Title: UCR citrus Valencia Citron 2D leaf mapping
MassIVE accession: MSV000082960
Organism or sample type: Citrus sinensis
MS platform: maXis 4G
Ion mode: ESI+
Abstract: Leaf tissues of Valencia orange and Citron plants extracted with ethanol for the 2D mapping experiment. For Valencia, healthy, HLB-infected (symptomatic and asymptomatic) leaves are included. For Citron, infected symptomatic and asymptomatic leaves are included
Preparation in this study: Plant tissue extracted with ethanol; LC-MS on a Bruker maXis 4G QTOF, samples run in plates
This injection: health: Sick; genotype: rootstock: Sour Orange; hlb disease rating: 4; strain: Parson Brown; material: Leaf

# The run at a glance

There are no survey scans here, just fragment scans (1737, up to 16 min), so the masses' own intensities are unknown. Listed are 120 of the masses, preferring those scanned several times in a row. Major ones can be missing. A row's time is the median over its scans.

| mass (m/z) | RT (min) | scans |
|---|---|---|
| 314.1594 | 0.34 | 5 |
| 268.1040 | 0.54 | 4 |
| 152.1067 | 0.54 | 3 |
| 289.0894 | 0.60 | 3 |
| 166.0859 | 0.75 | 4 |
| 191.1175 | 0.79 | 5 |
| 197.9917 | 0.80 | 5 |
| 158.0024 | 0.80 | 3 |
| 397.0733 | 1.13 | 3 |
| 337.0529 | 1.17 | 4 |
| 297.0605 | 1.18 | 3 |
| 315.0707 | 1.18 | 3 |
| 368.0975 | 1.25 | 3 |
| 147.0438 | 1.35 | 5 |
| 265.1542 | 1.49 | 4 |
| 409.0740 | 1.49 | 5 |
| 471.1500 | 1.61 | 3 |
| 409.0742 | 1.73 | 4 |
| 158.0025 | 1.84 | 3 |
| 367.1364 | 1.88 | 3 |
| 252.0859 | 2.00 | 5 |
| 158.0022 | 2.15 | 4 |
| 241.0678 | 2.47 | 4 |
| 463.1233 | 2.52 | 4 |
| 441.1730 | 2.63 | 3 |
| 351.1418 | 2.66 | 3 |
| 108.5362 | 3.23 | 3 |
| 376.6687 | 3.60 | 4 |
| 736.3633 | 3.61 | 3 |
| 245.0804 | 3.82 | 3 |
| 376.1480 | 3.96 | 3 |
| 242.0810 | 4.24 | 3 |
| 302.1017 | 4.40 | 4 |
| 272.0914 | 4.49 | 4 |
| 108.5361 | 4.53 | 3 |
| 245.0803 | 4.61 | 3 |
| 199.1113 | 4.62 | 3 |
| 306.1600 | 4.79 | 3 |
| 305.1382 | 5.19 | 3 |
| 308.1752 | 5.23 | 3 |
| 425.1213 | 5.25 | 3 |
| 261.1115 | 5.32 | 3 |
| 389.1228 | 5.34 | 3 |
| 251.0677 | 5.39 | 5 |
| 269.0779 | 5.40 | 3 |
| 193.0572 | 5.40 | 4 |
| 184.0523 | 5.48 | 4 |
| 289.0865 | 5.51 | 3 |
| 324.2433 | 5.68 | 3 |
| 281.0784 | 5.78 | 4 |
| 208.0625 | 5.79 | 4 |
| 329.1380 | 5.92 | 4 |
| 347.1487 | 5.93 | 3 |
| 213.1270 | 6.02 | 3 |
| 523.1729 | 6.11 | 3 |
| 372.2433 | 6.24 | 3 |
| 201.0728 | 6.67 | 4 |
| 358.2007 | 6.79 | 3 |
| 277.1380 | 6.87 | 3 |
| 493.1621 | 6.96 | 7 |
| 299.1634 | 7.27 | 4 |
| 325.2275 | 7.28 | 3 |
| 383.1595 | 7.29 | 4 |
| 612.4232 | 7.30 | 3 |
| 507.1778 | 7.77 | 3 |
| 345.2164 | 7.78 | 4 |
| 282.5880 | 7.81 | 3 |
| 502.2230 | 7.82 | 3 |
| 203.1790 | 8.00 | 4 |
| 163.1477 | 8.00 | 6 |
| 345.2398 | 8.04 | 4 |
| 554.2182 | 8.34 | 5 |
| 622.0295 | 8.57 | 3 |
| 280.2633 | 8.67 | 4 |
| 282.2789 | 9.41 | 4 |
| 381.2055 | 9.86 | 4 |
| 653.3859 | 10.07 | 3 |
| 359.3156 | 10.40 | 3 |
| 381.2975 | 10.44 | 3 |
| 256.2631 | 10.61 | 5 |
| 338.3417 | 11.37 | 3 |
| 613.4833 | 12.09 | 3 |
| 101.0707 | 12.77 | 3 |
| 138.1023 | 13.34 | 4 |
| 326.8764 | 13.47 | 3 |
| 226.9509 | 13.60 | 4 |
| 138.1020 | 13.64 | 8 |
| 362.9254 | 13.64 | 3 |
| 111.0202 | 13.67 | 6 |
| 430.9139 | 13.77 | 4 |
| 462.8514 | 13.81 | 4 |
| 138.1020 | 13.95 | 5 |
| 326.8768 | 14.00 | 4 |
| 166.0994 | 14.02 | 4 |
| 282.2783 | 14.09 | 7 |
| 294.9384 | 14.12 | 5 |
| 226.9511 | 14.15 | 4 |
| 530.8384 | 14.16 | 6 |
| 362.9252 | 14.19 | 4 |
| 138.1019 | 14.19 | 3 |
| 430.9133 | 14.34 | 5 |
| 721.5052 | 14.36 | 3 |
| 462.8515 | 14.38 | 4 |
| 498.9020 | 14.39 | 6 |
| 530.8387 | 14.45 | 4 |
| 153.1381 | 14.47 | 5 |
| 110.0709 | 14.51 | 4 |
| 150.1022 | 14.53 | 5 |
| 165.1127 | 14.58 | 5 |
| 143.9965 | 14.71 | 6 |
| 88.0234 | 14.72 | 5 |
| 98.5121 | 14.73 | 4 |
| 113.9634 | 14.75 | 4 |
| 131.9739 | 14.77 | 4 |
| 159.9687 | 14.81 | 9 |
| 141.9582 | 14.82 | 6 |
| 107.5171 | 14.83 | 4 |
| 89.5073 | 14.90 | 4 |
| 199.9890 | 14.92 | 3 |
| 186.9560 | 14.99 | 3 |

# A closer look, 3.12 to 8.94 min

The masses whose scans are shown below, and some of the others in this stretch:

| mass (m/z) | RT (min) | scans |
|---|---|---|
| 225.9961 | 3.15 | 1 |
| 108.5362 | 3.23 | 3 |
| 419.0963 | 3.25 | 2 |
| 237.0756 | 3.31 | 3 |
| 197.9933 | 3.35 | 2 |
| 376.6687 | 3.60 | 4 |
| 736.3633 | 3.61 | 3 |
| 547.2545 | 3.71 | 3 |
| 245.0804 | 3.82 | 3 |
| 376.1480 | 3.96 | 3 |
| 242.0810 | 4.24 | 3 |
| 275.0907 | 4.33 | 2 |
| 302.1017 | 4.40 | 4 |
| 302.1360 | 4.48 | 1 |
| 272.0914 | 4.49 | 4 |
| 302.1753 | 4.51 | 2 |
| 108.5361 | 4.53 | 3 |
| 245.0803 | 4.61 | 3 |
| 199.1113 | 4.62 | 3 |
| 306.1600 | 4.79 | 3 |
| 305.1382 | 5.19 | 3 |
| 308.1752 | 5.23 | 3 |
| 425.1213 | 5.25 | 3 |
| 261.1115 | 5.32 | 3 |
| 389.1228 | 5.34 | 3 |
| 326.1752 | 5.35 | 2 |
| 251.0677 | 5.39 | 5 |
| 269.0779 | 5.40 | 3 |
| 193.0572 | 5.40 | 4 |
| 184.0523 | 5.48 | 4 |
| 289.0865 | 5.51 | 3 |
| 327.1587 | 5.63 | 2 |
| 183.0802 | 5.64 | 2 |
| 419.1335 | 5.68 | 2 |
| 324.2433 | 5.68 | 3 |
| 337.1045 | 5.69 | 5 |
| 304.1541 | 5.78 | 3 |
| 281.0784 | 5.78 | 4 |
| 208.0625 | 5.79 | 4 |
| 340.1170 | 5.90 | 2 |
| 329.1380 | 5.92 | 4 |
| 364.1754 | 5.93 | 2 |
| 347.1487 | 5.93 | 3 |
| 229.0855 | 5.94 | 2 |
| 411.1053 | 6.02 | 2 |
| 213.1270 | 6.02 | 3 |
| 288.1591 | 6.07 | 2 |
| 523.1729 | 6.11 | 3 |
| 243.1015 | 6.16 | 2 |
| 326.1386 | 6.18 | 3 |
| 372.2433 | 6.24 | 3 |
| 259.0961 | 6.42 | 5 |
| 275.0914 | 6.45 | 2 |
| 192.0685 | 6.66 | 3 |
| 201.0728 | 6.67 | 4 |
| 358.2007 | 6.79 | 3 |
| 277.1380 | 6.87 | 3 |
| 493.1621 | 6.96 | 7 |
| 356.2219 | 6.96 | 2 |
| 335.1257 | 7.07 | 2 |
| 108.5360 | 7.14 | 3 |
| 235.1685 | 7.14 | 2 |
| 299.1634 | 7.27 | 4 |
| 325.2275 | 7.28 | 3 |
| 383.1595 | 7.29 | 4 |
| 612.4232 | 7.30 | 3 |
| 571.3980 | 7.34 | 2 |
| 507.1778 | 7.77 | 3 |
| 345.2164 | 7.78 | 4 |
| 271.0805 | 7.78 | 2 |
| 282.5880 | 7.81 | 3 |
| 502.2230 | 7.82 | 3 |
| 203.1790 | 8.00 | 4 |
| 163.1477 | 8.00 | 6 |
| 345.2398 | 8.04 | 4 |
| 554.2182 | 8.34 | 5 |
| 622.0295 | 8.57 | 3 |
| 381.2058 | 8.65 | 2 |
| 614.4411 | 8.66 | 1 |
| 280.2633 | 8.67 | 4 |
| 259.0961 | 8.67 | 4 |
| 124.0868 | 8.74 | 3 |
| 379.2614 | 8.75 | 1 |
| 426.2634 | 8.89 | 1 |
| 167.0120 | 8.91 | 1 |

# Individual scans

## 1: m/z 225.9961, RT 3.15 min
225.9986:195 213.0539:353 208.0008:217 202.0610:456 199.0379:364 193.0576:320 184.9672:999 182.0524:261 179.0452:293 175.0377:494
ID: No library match. No confident formula.

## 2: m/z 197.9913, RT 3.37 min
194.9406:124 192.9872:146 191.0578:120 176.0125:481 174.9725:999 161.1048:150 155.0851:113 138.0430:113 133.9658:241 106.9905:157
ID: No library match. No confident formula.

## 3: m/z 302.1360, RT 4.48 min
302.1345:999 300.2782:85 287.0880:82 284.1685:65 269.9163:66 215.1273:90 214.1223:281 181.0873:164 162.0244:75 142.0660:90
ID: Ion formula probably C15H21NNaO4+.

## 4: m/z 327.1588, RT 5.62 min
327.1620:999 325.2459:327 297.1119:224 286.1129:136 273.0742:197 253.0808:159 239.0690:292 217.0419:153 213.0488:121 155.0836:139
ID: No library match. No confident formula.

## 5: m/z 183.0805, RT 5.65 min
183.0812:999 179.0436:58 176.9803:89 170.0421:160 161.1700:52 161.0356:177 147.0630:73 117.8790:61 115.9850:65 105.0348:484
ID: Ion formula probably C13H11O+.

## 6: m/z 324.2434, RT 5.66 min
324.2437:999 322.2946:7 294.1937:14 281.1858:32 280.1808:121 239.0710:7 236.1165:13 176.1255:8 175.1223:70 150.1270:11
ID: [M+H]+ of C21H29N3; best candidate, uncertain: 4-[4-(diethylamino)benzenecarboximidoyl]-N,N-diethylaniline, CCN(CC)c1ccc(C(=N)c2ccc(N(CC)CC)cc2)cc1. A better scan would help confirm this. Estimated probability 0.66.
Peak formulas, by exact mass:
m/z 150.1270 C10H16N+
m/z 175.1223 C11H15N2+
m/z 280.1808 C18H22N3+ (C3H8 lost)
m/z 324.2437 C21H30N3+ precursor
Possible structures for C21H29N3 [M+H]+ (probability):
66% 4-[4-(diethylamino)benzenecarboximidoyl]-N,N-diethylaniline, CCN(CC)c1ccc(C(=N)c2ccc(N(CC)CC)cc2)cc1
34% something else

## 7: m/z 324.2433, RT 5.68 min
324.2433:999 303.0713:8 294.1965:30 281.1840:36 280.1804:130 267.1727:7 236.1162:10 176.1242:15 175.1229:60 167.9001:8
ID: Ion formula probably C21H30N3+. Estimated probability 0.66.
Peak formulas, by exact mass:
m/z 175.1229 C11H15N2+
m/z 280.1804 C18H22N3+ (C3H8 lost)
m/z 294.1965 C19H24N3+ (C2H6 lost)
m/z 324.2433 C21H30N3+ precursor
Possible structures for C21H29N3 [M+H]+ (probability):
44% 4-[4-(diethylamino)benzenecarboximidoyl]-N,N-diethylaniline, CCN(CC)c1ccc(C(=N)c2ccc(N(CC)CC)cc2)cc1
3% CCN(C=CN(C)c1c(C)cc(C)nc1C)c1c(C)cccc1C
53% something else

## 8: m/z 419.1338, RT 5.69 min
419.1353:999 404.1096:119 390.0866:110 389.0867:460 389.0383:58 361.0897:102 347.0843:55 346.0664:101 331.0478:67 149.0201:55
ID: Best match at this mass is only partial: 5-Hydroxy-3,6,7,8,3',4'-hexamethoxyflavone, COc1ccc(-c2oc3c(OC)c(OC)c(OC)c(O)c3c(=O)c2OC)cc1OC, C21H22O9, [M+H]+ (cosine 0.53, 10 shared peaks). No confident formula.

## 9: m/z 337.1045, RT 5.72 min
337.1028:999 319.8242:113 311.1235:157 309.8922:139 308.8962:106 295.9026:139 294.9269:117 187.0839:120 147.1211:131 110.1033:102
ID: Ion formula probably C18H18NaO5+. Another ion of the same compound would help confirm this. Some main peaks are unassigned, so the spectrum may be mixed.

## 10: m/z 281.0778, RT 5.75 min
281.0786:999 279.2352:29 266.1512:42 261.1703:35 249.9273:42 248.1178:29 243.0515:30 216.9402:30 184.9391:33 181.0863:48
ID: Ion formula probably C15H14NaO4+. A better scan would help confirm this.

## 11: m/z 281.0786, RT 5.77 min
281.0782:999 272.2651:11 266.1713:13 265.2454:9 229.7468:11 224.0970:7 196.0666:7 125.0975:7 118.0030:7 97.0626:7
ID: Ion formula probably C15H14NaO4+. A better scan would help confirm this.

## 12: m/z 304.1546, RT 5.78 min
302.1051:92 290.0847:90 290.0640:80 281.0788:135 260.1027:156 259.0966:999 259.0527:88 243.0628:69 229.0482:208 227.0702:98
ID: Ion formula probably C17H22NO4+. Estimated probability 0.73.
Peak formulas, by exact mass:
m/z 227.0702 C14H11O3+
m/z 259.0966 C15H15O4+ (C2H7N lost)

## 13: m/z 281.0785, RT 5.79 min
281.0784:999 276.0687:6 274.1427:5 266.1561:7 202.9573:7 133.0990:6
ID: Ion formula probably C15H14NaO4+. A better scan would help confirm this.

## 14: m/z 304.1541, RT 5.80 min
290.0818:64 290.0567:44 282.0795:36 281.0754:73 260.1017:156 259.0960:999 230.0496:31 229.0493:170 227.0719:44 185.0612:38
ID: Ion formula probably C17H22NO4+. Estimated probability 0.73.
Peak formulas, by exact mass:
m/z 259.0960 C15H15O4+ (C2H7N lost)

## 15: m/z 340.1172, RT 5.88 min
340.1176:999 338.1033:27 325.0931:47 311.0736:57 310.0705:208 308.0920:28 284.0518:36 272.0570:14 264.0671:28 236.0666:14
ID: Ion formula probably C19H18NO5+. A better scan would help confirm this. Estimated probability 0.83.
Peak formulas, by exact mass:
m/z 308.0920 C18H14NO4+ (CH4O lost)
m/z 310.0705 C17H12NO5+ (C2H6 lost)
m/z 325.0931 C18H15NO5+•
m/z 340.1176 C19H18NO5+ precursor

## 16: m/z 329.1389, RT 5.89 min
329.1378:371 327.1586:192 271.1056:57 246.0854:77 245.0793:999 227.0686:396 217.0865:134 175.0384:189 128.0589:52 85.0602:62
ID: C19H21O5+; most likely C19H20O5 as [M+H]+. No structure assigned. A better scan would help confirm this. Estimated probability 0.78.
Peak formulas, by exact mass:
m/z 175.0384 C10H7O3+
m/z 245.0793 C14H13O4+ (C5H8O lost)
m/z 329.1378 C19H21O5+ precursor
Possible structures for C19H22O6 [M+H-H2O]+ (probability):
10% CC(C)CC(=O)OC1C(O)c2c(ccc3ccc(=O)oc23)OC1(C)C
5% CC1(C)Oc2ccc3ccc(=O)oc3c2C(O)C1OC1CCCCO1
85% something else

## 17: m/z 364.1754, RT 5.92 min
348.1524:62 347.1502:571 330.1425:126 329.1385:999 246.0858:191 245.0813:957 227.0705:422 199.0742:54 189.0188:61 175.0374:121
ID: C19H26NO6+; most likely C19H22O6 as [M+NH4]+. No structure assigned. A better scan would help confirm this. Estimated probability 0.78.
Peak formulas, by exact mass:
m/z 199.0742 C13H11O2+
m/z 245.0813 C14H13O4+
m/z 329.1385 C19H21O5+ (H2O + NH3 lost)
Possible structures for C19H22O6 [M+NH4]+ (probability):
10% CC(C)CC(=O)OC1C(O)c2c(ccc3ccc(=O)oc23)OC1(C)C
8% CC(C)CC(=O)OC1c2c(ccc3ccc(=O)oc23)OC(C)(C)C1O
6% CCC(C)C(=O)OC1c2c(ccc3ccc(=O)oc23)OC(C)(C)C1O
3% CCC(C)C(=O)OC1C(O)c2c(ccc3ccc(=O)oc23)OC1(C)C
73% something else

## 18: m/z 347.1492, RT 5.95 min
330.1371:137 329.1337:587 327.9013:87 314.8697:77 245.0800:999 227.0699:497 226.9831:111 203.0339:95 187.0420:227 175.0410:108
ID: Appears at about the same time as scan 17, and together they fit one molecule, C19H22O6, as [M+NH4]+ there and [M+H]+ here. The ion is then C19H23O6+.
Peak formulas, by exact mass:
m/z 203.0339 C11H7O4+
m/z 227.0699 C14H11O3+
m/z 245.0800 C14H13O4+
Possible structures for C19H22O6 [M+H]+ (probability):
19% CC(C)CC(=O)OC1C(O)c2c(ccc3ccc(=O)oc23)OC1(C)C
4% CCC(C)C(=O)OC1C(O)c2c(ccc3ccc(=O)oc23)OC1(C)C
77% something else

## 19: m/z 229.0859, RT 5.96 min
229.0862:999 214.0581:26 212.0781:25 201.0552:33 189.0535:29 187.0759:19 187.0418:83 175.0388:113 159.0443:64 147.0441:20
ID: Ion formula C14H13O3+; adduct and structure open.

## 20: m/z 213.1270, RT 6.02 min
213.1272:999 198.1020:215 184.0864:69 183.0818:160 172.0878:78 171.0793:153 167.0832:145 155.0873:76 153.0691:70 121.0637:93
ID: Ion formula probably C15H17O+. A better scan would help confirm this.

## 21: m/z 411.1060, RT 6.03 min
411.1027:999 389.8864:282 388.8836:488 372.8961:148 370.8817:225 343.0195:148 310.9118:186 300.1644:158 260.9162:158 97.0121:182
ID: Ion formula probably C20H20NaO8+. A better scan would help confirm this. Some main peaks are unassigned, so the spectrum may be mixed.

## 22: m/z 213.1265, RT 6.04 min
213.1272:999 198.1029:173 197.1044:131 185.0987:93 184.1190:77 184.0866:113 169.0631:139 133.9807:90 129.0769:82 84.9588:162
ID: Ion formula probably C15H17O+. A better scan would help confirm this.

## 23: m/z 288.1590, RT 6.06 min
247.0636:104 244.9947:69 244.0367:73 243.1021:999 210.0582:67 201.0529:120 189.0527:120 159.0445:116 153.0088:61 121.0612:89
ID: Ion formula C17H22NO3+; adduct and structure open.

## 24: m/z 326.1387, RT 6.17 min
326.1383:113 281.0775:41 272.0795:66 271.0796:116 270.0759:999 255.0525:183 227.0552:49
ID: C19H20NO4+; most likely C19H19NO4 as [M+H]+. No structure assigned. A better scan would help confirm this. Estimated probability 0.71.
Peak formulas, by exact mass:
m/z 255.0525 C14H9NO4+•
m/z 270.0759 C15H12NO4+ (C4H8 lost)
m/z 326.1383 C19H20NO4+ precursor
Possible structures for C19H19NO4 [M+H]+ (probability):
10% Buxifoliadine C, COc1cc2[nH]c3c(O)cccc3c(=O)c2c(O)c1CC=C(C)C
3% Junosine, CC(C)=CCc1c(O)cc2c(c1O)c(=O)c1cccc(O)c1n2C
3% Glycocitrine-I, CC(C)=CCc1c(O)cc(O)c2c(=O)c3cccc(O)c3n(C)c12
84% something else

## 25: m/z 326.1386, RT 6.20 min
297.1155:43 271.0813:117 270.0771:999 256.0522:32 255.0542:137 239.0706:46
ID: Ion formula probably C19H20NO4+. A better scan would help confirm this.

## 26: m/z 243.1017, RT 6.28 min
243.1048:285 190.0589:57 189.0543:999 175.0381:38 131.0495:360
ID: C15H15O3+; most likely C15H14O3 as [M+H]+. No structure assigned. A better scan would help confirm this. Estimated probability 0.76.
Peak formulas, by exact mass:
m/z 131.0495 C9H7O+
m/z 189.0543 C11H9O3+ (C4H6 lost)
Possible structures (probability):
19% Auraptenol, C=C(C)C(O)Cc1c(OC)ccc2ccc(=O)oc12 as [M+H-H2O]+
5% Meranzin, COc1ccc2ccc(=O)oc2c1CC(O)C(C)(C)O as [M+H-2H2O]+
76% something else

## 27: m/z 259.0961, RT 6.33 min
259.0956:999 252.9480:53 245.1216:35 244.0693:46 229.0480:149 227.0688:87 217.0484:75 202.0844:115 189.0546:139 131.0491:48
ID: Ion formula C15H15O4+; adduct and structure open.

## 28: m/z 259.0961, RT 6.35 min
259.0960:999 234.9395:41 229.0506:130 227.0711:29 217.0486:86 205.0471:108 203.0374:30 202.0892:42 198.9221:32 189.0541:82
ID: Ion formula C15H15O4+; adduct and structure open.

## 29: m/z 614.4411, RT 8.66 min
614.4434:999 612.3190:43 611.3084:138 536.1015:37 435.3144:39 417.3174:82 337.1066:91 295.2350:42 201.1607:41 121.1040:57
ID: Ion formula probably C37H60NO6+.

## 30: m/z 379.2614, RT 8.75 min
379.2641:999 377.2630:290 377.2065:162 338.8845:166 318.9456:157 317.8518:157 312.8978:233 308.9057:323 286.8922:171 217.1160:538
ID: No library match. No confident formula.

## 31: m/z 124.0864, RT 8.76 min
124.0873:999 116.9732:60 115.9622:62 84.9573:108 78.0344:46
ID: Ion formula probably C6H10N3+. A better scan would help confirm this.

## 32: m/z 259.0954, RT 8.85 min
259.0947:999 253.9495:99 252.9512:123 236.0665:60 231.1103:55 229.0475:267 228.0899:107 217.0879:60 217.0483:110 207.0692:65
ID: Ion formula C15H15O4+; adduct and structure open. A better scan would help confirm this.

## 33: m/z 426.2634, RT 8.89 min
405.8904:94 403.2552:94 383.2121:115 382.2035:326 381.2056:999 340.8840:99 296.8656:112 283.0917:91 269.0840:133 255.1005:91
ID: Ion formula probably C26H36NO4+. Estimated probability 0.58.
Peak formulas, by exact mass:
m/z 255.1005 C16H15O3+
m/z 381.2056 C24H29O4+ (C2H7N lost)

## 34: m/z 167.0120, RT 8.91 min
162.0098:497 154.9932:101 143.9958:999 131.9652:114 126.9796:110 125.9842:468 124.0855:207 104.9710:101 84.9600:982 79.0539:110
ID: Reads as calcium adduct ion (CaC5H7N2O2+). A better scan would help confirm this. Estimated probability 0.82.

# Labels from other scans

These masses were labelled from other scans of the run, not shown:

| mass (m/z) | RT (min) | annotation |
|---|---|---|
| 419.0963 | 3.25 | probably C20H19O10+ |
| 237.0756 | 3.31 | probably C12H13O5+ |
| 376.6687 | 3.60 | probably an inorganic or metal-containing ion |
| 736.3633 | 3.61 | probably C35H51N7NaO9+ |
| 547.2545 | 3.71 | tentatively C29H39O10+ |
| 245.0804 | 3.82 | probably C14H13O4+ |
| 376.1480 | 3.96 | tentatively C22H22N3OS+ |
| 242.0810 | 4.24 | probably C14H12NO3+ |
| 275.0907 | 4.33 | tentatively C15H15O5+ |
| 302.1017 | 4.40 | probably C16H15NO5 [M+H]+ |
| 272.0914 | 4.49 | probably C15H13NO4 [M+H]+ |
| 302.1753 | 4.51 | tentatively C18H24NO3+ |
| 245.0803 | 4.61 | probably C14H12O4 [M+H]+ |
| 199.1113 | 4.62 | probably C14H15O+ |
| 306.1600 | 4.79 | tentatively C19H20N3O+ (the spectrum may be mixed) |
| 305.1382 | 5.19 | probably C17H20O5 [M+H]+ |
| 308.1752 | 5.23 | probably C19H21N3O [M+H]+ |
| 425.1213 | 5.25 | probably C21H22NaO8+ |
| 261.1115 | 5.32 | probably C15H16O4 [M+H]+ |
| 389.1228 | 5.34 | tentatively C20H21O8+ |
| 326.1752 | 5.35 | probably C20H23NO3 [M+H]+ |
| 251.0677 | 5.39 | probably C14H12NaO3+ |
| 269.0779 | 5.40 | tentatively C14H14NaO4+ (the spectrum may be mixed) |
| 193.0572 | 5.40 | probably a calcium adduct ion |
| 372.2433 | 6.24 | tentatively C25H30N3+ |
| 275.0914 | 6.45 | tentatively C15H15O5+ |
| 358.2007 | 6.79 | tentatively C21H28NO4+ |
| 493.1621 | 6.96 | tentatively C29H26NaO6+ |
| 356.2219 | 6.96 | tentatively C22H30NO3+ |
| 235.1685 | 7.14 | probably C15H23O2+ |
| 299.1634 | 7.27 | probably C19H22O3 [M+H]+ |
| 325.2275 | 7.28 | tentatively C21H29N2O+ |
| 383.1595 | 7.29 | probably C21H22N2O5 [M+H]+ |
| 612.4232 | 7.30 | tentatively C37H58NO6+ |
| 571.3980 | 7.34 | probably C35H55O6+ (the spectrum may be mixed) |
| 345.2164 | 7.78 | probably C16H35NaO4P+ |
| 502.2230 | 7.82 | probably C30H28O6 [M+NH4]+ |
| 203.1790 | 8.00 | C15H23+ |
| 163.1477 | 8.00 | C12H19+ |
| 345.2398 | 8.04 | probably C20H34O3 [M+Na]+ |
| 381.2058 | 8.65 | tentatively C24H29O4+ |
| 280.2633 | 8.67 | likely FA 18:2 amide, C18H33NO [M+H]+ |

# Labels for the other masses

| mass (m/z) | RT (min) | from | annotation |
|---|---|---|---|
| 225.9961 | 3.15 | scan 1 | unknown |
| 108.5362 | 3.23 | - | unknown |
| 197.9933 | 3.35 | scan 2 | unknown |
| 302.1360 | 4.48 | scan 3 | tentatively C15H21NNaO4+ |
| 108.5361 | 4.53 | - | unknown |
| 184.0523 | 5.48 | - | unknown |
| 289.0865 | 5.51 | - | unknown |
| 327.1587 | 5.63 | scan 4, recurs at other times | unknown (perhaps background, or a peak's tail) |
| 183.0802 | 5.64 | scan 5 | tentatively C13H11O+ |
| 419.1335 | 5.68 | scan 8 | unknown |
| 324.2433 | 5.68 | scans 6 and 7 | tentatively 4-[4-(diethylamino)benzenecarboximidoyl]-N,N-diethylaniline, C21H29N3 [M+H]+, usually a lab contaminant |
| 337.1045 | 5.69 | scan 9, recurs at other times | tentatively C18H18NaO5+ (the spectrum may be mixed) (perhaps background, or a peak's tail) |
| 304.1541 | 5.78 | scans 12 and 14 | tentatively C17H22NO4+ |
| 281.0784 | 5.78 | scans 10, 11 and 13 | tentatively C15H14NaO4+ |
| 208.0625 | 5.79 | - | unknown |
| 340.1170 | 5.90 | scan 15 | tentatively C19H18NO5+ |
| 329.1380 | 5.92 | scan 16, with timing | probably [M+H-H2O]+ of the molecule that gives 347.1487 (C19H22O6) |
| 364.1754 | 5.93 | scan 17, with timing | probably [M+NH4]+ of the molecule that gives 347.1487 (C19H22O6) |
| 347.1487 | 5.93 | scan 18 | probably C19H22O6 [M+H]+ |
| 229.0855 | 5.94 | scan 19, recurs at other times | probably C14H13O3+ (perhaps background, or a peak's tail) |
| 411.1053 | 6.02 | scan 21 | tentatively C20H20NaO8+ (the spectrum may be mixed) |
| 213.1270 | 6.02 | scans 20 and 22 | tentatively C15H17O+ |
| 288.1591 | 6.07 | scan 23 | probably C17H22NO3+ |
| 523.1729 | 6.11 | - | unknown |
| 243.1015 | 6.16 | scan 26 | probably C15H14O3 [M+H]+ |
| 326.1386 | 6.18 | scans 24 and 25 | probably C19H19NO4 [M+H]+ |
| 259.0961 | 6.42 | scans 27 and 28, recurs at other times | probably C15H15O4+ (perhaps background, or a peak's tail) |
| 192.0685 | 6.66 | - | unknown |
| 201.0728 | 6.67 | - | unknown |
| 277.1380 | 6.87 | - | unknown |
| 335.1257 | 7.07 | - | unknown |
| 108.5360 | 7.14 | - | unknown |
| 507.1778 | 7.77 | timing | probably [M+Na]+ of the molecule that gives 502.2230 (C30H28O6) |
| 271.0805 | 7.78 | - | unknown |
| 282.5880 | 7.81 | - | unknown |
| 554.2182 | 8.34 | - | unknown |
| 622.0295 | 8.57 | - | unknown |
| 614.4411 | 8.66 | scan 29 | tentatively C37H60NO6+ |
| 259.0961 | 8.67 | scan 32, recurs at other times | probably C15H15O4+ (perhaps background, or a peak's tail) |
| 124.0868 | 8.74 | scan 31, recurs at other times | tentatively C6H10N3+ (perhaps background, or a peak's tail) |
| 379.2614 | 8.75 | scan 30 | unknown |
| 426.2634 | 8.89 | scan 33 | tentatively C26H36NO4+ |
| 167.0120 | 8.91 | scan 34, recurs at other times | probably a calcium adduct ion (perhaps background, or a peak's tail) |

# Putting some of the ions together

- At 5.93 min, 3 masses probably come from one molecule, C19H22O6: 347.1487 [M+H]+, 364.1754 [M+NH4]+ and 329.1380 [M+H-H2O]+.
- At 7.82 min, 2 masses probably come from one molecule, C30H28O6: 502.2230 [M+NH4]+ and 507.1778 [M+Na]+.